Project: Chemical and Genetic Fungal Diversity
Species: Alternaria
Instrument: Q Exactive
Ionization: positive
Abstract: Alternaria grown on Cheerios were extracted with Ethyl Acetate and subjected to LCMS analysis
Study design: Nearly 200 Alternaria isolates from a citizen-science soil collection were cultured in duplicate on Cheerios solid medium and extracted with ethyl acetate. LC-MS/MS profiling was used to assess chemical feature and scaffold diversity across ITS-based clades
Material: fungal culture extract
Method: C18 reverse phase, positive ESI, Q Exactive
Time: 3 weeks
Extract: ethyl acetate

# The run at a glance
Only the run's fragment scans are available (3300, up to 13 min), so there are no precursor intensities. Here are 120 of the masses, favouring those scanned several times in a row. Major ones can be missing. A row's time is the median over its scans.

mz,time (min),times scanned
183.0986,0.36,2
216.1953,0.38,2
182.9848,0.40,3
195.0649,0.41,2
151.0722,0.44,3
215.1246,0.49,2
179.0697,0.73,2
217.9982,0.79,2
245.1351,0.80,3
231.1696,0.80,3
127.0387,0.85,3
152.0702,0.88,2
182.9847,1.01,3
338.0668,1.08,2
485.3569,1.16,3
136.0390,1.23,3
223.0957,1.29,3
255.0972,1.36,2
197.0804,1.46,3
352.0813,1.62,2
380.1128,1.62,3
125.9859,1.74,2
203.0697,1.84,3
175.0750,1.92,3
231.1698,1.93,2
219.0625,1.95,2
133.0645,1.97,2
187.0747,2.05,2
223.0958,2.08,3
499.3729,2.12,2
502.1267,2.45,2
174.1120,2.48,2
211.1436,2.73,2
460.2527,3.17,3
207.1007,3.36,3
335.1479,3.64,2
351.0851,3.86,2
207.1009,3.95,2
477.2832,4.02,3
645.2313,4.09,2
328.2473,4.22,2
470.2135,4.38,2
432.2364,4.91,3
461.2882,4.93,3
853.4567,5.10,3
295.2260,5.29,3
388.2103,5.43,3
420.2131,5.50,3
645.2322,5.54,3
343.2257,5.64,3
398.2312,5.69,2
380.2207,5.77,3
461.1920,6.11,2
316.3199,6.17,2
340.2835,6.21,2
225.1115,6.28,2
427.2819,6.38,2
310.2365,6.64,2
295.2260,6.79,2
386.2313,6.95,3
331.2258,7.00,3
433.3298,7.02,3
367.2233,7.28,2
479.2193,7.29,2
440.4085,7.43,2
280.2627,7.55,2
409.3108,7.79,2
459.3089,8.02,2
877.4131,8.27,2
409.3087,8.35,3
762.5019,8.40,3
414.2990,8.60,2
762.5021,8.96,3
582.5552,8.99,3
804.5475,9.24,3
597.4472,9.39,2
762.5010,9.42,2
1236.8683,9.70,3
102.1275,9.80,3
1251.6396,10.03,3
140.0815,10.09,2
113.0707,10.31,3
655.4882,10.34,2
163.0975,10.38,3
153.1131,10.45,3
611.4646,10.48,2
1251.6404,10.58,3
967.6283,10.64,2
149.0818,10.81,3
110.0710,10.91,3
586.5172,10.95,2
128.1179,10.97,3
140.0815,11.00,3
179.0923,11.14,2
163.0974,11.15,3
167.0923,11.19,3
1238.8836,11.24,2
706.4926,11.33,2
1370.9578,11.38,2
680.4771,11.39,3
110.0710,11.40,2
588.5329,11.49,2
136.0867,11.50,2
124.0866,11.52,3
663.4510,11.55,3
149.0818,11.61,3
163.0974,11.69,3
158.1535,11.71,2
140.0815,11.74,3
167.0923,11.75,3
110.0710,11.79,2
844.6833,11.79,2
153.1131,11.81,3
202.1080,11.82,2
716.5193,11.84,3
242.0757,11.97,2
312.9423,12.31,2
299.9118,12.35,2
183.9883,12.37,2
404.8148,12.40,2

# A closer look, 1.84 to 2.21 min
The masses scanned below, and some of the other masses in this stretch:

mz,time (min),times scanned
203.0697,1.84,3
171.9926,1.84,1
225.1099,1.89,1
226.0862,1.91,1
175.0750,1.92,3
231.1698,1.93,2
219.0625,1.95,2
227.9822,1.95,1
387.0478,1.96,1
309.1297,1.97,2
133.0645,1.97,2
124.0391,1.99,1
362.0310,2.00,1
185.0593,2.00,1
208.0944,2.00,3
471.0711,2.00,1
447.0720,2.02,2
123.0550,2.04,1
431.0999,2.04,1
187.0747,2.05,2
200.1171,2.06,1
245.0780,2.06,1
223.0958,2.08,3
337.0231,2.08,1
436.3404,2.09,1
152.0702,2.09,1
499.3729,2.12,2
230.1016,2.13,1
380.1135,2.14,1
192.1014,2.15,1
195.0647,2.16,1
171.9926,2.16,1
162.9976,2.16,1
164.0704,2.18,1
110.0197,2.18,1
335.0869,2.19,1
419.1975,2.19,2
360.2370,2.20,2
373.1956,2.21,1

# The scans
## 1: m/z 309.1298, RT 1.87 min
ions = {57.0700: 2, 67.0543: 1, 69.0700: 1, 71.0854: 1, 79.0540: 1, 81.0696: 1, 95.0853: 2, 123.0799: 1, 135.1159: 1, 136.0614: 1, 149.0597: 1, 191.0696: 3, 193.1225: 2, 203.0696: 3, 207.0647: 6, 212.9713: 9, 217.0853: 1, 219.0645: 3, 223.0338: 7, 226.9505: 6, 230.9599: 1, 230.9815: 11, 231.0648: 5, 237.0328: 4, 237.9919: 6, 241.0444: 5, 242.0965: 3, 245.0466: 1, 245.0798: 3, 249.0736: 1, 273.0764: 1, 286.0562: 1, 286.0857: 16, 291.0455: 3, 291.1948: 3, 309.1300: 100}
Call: The ion is C14H22NaO6+. A better scan would help confirm this.

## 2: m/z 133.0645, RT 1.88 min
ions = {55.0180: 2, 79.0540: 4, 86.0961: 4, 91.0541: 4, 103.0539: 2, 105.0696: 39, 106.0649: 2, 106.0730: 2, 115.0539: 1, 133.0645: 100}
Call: Neutral formula C9H8O ([M+H]+); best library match cinnamaldehyde, SMILES O=CC=Cc1ccccc1. Isomers are not excluded.
Peak assignments:
- 133.0645 precursor
- 115.0539 C9H7+ loss of H2O
- 105.0696 C8H9+ loss of CO
- 103.0539 C8H7+ loss of CH2O
- 91.0541 C7H7+ loss of C2H2O
- 79.0540 C6H7+ loss of C3H2O
- 55.0180 C3H3O+ loss of C6H6

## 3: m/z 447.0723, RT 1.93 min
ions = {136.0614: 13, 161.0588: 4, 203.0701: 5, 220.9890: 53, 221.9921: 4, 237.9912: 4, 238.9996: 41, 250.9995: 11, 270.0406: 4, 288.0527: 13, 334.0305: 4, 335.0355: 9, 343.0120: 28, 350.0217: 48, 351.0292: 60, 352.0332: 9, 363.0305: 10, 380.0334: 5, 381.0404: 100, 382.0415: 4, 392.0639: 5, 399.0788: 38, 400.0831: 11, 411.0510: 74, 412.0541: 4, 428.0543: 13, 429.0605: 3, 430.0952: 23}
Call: Formula candidates: C20H16N4NaO5S+ 0.12. Losses from the precursor: 2 H2O to 411.0510. Small ions: 136.0614 C5H6N5+.

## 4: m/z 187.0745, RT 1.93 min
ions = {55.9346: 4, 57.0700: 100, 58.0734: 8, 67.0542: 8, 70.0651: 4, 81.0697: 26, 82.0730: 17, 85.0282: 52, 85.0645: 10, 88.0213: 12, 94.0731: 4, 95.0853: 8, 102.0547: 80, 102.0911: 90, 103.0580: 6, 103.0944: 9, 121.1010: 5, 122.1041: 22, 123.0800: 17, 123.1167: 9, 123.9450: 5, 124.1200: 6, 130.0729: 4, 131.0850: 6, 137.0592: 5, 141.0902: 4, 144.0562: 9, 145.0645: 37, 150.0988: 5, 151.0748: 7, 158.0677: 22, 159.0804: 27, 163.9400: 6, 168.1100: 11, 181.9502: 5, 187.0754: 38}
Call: Ion formula probably C12H11O2+.

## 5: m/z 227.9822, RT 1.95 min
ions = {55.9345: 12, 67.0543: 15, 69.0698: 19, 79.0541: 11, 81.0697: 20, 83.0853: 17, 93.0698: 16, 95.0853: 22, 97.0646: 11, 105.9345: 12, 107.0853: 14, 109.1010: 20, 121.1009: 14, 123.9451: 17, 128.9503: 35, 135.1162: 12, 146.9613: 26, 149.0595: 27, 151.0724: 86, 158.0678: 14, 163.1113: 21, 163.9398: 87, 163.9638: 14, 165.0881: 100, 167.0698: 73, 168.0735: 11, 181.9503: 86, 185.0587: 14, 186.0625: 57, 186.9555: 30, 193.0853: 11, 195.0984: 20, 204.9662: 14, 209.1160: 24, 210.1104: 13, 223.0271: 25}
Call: Reads as iron adduct ion (FeC6H8N2O4+). Estimated probability 0.71.

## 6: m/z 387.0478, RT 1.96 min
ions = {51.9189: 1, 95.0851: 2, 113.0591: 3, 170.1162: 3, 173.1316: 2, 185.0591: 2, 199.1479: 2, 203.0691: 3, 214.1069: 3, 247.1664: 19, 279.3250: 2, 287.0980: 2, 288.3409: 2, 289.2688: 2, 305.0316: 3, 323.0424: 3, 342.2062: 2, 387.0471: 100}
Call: Small ions: 173.1316 C13H17+, 113.0591 C6H9O2+, 95.0851 C7H11+.

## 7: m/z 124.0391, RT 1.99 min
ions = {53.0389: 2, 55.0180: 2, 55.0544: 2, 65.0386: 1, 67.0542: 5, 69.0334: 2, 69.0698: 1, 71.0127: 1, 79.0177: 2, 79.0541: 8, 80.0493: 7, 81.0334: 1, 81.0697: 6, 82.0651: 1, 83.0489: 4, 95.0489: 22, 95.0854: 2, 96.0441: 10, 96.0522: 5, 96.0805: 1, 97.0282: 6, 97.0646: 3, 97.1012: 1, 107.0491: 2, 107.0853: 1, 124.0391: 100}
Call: The ion is C6H6NO2+. This ion alone may not settle the call.

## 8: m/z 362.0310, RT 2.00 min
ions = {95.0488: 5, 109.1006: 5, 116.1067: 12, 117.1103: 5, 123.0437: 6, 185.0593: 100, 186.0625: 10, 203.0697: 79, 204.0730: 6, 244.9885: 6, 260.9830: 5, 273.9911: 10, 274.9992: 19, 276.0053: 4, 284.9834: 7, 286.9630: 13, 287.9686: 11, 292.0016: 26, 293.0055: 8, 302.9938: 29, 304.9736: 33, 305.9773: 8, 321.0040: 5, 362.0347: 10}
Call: Small ions: 123.0437 C7H7O2+, 116.1067 C6H14NO+, 95.0488 C6H7O+.

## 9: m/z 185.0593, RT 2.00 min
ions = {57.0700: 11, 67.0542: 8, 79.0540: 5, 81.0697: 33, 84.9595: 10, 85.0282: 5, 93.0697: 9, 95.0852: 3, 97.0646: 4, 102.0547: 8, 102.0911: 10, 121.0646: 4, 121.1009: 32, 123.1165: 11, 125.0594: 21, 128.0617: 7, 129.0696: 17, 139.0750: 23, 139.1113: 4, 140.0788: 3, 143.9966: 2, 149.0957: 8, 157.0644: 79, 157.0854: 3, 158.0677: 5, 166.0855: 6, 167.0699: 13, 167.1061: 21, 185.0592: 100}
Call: Likely formula C12H8O2 ([M+H]+, ion C12H9O2+).

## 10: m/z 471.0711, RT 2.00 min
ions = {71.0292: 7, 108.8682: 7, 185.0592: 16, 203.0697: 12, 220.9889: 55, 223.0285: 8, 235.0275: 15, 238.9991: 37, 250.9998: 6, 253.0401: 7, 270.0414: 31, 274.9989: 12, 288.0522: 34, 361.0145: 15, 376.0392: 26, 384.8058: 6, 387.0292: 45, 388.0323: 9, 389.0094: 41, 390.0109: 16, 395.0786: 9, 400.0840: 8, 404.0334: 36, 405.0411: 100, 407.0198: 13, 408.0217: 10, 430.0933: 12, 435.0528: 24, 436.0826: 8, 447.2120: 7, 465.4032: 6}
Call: Likely metal adduct ion. Estimated probability 0.50.

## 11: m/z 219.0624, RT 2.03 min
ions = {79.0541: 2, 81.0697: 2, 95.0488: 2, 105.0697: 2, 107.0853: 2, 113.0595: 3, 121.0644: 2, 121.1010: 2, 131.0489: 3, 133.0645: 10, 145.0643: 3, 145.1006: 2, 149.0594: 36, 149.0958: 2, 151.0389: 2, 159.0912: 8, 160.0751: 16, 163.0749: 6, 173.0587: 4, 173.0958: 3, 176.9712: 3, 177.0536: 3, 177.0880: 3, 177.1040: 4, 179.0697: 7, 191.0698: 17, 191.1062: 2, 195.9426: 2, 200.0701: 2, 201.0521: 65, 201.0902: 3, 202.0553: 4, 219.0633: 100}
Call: The ion is C10H12NaO4+. This ion alone may not settle the call. Estimated probability 0.91.
Peak assignments:
- 219.0633 precursor
- 201.0521 C10H10NaO3+ loss of H2O
- 179.0697 C10H11O3+ loss of HNaO
- 177.0536 C10H9O3+
- 149.0594 C9H9O2+ loss of CH3NaO2
- 145.0643 C10H9O+
- 133.0645 C9H9O+ loss of CH3NaO3
- 131.0489 C9H7O+
- 113.0595 C6H9O2+ loss of C4H3NaO2

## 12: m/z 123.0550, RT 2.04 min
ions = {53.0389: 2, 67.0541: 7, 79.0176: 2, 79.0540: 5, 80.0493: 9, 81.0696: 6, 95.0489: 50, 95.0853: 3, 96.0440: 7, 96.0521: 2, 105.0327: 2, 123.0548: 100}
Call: The ion is C6H7N2O+.

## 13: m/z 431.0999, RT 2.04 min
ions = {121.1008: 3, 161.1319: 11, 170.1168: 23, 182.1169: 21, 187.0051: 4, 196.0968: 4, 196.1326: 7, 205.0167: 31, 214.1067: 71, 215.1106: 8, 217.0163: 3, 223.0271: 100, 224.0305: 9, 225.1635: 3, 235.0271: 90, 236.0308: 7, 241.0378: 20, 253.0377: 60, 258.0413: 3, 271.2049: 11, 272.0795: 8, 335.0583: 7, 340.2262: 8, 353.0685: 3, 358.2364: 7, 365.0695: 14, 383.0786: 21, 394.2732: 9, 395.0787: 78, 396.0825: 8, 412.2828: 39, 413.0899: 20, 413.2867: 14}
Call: Losses from the precursor: H2O to 413.0899, 2 H2O to 395.0787. Small ions: 170.1168 C9H16NO2+, 161.1319 C12H17+.

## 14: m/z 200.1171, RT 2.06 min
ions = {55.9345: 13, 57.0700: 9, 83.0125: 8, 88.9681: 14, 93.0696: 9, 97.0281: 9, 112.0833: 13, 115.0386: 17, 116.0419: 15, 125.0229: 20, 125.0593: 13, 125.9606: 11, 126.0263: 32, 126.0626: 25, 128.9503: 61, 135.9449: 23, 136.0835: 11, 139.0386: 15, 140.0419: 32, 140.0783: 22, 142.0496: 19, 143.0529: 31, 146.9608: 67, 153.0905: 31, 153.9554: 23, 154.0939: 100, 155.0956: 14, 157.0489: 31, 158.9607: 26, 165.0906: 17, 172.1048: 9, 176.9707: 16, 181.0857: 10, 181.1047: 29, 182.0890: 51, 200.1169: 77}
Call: Small ions: 142.0496 C6H8NO3+, 125.0593 C7H9O2+, 93.0696 C7H9+, 57.0700 C4H9+.

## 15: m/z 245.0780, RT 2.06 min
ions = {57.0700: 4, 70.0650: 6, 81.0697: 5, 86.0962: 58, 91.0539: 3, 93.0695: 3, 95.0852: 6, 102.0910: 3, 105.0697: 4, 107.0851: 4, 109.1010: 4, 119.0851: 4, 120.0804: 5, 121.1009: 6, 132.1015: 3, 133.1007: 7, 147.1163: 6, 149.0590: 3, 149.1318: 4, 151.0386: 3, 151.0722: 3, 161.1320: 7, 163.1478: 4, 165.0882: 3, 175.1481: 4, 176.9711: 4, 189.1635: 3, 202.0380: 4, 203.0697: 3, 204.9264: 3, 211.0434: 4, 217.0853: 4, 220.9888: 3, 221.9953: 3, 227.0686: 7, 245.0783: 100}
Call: Losses from the precursor: H2O to 227.0686. Small ions: 133.1007 C10H13+, 119.0851 C9H11+, 109.1010 C8H13+, 107.0851 C8H11+, 105.0697 C8H9+, 95.0852 C7H11+, 93.0695 C7H9+, 91.0539 C7H7+, 86.0962 C5H12N+, 81.0697 C6H9+, 70.0650 C4H8N+, 57.0700 C4H9+. Often a marker: 86.0962 (leucine or isoleucine immonium); isomers are possible.

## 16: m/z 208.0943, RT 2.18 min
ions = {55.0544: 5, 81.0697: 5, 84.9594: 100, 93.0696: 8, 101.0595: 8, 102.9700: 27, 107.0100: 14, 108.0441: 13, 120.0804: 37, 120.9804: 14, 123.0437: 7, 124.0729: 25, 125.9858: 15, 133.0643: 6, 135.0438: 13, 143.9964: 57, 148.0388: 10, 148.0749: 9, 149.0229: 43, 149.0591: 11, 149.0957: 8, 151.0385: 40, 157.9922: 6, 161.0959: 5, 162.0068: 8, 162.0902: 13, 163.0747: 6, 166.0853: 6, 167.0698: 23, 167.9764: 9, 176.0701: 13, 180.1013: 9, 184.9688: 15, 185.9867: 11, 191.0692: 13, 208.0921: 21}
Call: Ion formula probably C9H15NNaO3+. This ion alone may not settle the call.

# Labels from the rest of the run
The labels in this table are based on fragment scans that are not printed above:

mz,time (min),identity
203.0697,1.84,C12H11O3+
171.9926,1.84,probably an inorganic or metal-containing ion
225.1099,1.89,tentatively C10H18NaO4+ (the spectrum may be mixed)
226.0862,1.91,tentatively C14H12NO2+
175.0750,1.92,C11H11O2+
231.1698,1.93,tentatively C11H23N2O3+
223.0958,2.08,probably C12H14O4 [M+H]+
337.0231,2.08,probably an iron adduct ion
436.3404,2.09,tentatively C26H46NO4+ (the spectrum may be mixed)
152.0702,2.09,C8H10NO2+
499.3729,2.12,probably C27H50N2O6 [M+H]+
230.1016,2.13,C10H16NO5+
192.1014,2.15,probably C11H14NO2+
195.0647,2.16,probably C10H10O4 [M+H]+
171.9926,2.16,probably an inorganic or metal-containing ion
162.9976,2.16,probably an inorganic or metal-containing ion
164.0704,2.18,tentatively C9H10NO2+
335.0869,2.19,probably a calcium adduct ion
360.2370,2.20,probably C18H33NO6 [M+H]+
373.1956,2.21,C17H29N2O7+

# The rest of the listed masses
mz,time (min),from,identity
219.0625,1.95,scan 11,probably C10H12NaO4+
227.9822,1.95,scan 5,probably an iron adduct ion
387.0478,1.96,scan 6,unknown
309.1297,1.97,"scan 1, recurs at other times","probably C14H22NaO6+ (perhaps background, or a peak's tail)"
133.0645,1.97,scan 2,"putatively cinnamaldehyde, C9H8O [M+H]+"
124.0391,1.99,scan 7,probably C6H6NO2+
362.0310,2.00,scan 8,unknown
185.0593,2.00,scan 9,probably C12H8O2 [M+H]+
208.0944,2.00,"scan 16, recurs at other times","tentatively C9H15NNaO3+ (perhaps background, or a peak's tail)"
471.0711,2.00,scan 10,probably a metal adduct ion
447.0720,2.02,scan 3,unknown
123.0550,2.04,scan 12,probably C6H7N2O+
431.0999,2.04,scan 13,unknown
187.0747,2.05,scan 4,tentatively C12H11O2+
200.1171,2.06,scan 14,unknown
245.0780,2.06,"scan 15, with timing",probably [M+Na]+ of the molecule that gives 223.0958 (C12H14O4)
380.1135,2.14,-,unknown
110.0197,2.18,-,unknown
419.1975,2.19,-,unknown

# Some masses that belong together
- At 2.08 min, 2 masses probably come from one molecule, C12H14O4: 223.0958 [M+H]+ and 245.0780 [M+Na]+.